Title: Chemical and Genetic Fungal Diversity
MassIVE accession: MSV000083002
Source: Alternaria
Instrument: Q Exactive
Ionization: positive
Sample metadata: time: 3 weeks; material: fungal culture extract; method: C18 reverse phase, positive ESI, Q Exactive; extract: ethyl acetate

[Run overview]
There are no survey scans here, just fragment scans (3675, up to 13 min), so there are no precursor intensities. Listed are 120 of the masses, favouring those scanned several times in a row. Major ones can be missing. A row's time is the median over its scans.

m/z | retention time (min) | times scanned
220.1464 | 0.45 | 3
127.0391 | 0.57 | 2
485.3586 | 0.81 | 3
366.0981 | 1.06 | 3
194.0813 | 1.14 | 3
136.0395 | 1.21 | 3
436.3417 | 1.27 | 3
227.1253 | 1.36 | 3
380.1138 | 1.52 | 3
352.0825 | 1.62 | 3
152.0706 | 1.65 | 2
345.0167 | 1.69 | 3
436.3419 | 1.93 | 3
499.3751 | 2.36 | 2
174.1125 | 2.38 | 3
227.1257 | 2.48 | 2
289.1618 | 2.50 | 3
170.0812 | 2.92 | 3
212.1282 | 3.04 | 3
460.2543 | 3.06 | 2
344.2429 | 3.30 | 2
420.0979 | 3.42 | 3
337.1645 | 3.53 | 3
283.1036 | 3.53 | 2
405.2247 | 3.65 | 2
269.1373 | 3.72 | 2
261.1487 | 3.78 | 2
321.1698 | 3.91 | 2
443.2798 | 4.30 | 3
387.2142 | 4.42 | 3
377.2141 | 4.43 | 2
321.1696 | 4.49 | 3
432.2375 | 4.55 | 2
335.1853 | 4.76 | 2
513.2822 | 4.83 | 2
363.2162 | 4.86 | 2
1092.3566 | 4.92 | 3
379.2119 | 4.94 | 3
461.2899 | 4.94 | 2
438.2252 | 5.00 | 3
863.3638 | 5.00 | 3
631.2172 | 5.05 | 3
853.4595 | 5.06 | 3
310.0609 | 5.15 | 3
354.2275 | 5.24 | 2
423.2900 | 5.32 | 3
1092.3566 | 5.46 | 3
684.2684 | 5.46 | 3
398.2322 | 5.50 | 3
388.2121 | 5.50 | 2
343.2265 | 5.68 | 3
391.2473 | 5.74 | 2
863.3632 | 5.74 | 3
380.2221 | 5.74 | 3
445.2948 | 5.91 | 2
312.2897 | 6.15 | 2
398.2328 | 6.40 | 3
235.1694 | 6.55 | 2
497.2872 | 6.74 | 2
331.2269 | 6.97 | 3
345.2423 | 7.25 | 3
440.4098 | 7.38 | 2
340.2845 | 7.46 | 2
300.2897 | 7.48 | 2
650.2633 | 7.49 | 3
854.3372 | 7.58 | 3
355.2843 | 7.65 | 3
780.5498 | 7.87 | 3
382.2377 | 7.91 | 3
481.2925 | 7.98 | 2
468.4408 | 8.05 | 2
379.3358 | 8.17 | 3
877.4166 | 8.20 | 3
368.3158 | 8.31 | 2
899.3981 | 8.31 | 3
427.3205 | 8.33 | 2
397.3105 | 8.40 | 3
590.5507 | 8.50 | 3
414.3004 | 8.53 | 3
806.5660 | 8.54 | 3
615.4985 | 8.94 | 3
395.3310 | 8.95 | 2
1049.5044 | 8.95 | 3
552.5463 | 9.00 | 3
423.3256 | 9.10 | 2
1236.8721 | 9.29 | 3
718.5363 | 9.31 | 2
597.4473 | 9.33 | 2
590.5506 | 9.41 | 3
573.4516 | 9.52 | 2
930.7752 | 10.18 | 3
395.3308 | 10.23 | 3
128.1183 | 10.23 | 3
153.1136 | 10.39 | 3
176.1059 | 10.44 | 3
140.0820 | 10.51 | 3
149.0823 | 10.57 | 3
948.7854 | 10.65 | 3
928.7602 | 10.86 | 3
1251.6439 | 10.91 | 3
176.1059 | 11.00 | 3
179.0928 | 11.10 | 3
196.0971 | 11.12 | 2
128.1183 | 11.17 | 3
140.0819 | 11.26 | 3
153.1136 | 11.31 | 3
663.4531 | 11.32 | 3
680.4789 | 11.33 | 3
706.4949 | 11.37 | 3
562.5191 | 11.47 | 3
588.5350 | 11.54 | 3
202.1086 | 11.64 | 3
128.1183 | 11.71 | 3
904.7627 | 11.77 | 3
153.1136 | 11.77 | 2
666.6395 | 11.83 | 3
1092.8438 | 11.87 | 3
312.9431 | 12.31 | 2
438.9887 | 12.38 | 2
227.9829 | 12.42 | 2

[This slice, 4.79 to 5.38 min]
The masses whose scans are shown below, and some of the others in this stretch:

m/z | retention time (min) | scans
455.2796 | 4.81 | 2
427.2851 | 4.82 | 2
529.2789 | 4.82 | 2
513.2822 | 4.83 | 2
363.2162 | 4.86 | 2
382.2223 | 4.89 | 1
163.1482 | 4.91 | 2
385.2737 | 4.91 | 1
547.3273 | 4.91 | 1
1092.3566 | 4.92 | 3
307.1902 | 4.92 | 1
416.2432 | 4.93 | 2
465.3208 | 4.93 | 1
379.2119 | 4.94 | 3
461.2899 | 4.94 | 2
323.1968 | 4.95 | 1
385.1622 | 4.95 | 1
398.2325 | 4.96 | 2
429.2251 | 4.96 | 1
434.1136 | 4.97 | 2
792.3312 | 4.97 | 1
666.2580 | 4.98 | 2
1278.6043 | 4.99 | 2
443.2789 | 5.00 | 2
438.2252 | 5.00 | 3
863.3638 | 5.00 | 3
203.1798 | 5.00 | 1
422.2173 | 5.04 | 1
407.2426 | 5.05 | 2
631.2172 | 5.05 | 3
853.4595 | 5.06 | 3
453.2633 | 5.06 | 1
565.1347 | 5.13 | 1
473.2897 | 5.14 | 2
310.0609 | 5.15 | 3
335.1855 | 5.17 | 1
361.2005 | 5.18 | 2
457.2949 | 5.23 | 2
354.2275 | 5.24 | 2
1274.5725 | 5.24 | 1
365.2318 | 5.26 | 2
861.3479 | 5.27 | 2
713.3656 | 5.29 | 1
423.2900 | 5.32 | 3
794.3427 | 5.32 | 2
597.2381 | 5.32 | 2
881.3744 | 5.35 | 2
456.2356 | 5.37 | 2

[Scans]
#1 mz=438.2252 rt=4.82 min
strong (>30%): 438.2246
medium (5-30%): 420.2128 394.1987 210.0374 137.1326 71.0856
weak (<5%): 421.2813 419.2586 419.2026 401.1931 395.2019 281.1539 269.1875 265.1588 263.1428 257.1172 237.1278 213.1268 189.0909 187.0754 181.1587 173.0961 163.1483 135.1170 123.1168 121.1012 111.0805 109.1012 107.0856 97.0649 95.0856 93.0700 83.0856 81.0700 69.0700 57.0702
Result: Likely formula C24H33NO5 ([M+Na]+, ion C24H33NNaO5+).

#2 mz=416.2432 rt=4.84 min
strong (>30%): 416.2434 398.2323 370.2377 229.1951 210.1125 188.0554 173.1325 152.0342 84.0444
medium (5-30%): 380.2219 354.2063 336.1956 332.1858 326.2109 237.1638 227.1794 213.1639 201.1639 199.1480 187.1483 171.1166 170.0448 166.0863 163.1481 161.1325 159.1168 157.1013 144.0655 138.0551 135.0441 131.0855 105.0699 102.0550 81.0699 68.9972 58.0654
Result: Likely formula C24H33NO5 ([M+H]+, ion C24H34NO5+).

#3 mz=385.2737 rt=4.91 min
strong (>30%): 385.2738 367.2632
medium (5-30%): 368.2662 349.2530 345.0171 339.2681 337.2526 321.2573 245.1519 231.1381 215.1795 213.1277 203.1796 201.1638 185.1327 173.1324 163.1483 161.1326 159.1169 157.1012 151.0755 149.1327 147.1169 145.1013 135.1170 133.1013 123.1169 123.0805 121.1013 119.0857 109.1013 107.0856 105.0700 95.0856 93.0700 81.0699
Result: Ion formula C25H37O3+; adduct and structure open.

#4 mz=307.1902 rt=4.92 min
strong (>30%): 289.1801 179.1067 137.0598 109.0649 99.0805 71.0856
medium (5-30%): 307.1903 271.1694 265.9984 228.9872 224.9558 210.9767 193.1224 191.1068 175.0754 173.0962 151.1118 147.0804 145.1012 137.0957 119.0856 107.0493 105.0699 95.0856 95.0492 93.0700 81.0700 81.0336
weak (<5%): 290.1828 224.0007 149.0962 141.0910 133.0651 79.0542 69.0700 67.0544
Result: Ion formula C18H27O4+; adduct and structure open.

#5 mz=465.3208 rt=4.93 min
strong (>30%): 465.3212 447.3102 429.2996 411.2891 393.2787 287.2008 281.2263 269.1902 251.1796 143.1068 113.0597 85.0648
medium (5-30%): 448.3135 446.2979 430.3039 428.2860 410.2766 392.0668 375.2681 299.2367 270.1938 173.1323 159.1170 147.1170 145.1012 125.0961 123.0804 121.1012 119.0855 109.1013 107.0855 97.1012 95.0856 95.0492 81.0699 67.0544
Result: Ion formula C27H45O6+; adduct and structure open.

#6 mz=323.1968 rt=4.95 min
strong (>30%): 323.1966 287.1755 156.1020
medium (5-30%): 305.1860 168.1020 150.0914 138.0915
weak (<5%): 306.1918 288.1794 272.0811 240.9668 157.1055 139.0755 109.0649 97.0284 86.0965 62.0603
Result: Ion formula probably C17H27N2O4+.

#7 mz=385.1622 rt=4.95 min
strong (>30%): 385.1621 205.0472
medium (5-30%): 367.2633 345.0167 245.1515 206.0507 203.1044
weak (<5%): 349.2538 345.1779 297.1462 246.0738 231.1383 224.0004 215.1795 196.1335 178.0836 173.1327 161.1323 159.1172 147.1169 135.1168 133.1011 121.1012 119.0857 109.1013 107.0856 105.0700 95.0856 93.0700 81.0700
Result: Likely formula C20H26O6 ([M+Na]+, ion C20H26NaO6+).

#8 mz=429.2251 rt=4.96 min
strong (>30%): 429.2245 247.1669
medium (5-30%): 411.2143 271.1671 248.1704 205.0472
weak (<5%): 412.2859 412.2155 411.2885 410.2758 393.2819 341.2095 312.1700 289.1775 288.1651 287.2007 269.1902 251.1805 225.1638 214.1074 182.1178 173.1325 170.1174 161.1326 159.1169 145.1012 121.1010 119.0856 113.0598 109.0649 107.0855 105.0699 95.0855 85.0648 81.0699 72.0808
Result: Likely formula C23H34O6 ([M+Na]+, ion C23H34NaO6+).

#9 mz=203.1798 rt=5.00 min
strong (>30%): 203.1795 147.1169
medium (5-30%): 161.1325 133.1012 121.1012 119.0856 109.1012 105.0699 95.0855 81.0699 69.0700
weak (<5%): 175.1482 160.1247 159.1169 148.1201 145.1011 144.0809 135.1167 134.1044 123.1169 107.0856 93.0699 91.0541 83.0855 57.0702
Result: Ion formula C15H23+; adduct and structure open.

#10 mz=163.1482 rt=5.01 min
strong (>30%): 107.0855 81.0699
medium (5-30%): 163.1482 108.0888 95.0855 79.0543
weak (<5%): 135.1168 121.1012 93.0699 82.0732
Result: Ion formula C12H19+; adduct and structure open.

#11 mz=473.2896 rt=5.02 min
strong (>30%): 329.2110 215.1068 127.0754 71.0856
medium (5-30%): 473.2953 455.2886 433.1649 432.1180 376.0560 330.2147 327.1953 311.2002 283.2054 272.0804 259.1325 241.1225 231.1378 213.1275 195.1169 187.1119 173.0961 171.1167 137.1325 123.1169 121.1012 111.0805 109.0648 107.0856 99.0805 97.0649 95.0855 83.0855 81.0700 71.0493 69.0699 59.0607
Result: Ion formula C28H41O6+; adduct and structure open.

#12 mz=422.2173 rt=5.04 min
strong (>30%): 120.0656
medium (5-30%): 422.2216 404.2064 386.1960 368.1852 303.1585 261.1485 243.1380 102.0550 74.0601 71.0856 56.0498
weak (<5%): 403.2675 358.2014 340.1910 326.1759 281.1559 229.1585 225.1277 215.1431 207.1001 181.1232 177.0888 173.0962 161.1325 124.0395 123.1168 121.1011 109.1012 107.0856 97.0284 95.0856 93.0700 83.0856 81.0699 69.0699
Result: Likely formula C22H31NO7 ([M+H]+, ion C22H32NO7+). Class: Carboxylic acids and derivatives.

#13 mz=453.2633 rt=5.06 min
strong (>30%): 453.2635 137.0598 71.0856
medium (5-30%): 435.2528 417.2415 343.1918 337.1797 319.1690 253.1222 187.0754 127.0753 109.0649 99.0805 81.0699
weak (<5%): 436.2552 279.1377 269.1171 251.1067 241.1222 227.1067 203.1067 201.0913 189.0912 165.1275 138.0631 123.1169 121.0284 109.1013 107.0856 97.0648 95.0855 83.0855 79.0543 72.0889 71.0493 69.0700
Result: Ion formula C28H37O5+; adduct and structure open.

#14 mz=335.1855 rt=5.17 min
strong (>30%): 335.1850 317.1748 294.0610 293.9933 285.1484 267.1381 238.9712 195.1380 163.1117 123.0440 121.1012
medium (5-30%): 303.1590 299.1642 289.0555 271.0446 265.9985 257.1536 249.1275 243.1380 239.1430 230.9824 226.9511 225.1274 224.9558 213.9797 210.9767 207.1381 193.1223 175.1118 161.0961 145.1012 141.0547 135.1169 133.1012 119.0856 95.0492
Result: Neutral losses: H2O to 317.1748, CH4O to 303.1590, 2 H2O to 299.1642. Likely formula C19H26O5 ([M+H]+, ion C19H27O5+).
Candidates for C19H26O5 [M+H]+, with the chance of each: Methyl nortricycloalternarate, COC(=O)CCC(C)C1=CCC2(C)OC3=C(CC12)C(=O)CCC3O (17%); COC(=O)CCC(C)C1=CCC2(C)OC3=C(CC12)C(=O)C(O)CC3 (in silico) (3%); something else (80%)

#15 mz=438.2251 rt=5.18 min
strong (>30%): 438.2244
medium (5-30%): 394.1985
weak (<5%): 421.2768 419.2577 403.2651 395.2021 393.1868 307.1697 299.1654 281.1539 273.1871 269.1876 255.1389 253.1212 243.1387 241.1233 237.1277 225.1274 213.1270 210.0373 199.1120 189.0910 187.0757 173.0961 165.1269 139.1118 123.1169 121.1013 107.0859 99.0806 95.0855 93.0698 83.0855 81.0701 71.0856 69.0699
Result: Likely formula C24H33NO5 ([M+Na]+, ion C24H33NNaO5+).

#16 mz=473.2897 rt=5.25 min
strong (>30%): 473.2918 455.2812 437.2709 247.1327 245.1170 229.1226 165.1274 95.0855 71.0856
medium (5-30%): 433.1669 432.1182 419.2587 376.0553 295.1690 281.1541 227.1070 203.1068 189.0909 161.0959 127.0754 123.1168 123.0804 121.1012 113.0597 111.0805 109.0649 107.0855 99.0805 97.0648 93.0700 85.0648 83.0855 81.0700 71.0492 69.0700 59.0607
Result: Neutral losses: 3 H2O to 419.2587. Ion formula C28H41O6+; adduct and structure open.
Candidates for C28H40O6 [M+H]+, with the chance of each: CC(C)C(C)C(O)C1OC2CC3(O)C4=C(C(=O)C(O)C3(C)C2C1C)C1(C)CCC(=O)C=C1CC4 (16%); something else (84%)

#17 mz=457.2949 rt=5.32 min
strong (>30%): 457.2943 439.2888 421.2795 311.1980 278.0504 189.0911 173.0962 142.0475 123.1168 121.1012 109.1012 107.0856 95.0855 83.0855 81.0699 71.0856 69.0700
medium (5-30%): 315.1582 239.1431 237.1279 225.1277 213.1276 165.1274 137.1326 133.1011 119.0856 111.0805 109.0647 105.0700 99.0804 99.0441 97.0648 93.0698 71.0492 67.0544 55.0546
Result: Ion formula probably C28H41O5+.

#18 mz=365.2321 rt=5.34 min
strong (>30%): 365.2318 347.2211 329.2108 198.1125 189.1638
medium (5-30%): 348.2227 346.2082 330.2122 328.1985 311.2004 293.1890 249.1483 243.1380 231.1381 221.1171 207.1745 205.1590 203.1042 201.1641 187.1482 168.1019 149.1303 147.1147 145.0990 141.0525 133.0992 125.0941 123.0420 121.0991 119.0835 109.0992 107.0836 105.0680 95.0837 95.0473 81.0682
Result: Neutral losses: H2O to 347.2211, 2 H2O to 329.2108, 3 H2O to 311.2004. Ion formula C21H33O5+; adduct and structure open. A better scan would help confirm this.

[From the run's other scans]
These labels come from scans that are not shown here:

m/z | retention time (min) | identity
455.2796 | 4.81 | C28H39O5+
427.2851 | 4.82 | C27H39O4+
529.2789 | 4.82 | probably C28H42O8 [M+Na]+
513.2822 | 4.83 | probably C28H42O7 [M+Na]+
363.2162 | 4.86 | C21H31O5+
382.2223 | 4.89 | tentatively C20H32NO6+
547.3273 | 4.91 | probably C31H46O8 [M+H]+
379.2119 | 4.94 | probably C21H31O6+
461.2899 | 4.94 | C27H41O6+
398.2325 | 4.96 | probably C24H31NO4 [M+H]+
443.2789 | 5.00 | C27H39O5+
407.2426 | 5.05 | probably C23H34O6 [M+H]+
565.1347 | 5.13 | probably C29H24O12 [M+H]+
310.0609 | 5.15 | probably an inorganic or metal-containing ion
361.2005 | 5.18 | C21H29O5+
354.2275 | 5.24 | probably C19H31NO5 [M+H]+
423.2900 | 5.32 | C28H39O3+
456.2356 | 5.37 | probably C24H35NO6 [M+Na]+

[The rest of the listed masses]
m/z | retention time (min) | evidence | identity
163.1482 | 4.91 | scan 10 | C12H19+
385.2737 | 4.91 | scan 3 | C25H37O3+
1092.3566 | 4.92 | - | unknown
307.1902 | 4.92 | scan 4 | C18H27O4+
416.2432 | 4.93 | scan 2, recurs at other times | probably C24H33NO5 [M+H]+ (perhaps background, or a peak's tail)
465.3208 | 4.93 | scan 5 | C27H45O6+
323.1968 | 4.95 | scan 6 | tentatively C17H27N2O4+
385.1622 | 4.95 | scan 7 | probably C20H26O6 [M+Na]+
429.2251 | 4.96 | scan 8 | probably C23H34O6 [M+Na]+
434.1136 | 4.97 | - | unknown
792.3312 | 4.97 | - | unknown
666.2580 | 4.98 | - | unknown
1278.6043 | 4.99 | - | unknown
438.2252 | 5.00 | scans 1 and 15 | probably C24H33NO5 [M+Na]+
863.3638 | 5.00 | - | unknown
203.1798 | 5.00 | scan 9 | C15H23+
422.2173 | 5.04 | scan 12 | probably C22H31NO7 [M+H]+
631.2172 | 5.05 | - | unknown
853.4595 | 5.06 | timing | probably [2M+Na]+ of the molecule that gives 438.2252 (C24H33NO5)
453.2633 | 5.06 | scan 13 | C28H37O5+
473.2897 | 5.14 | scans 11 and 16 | C28H41O6+
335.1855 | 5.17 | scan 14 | probably C19H26O5 [M+H]+
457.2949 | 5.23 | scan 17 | tentatively C28H41O5+
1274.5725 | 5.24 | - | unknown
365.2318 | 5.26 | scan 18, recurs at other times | probably C21H33O5+ (perhaps background, or a peak's tail)
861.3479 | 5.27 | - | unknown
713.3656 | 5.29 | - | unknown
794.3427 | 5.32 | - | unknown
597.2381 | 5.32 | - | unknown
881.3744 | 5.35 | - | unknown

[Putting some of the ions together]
- At 5.00 min, 2 masses probably come from one molecule, C24H33NO5: 438.2252 [M+Na]+ and 853.4595 [2M+Na]+.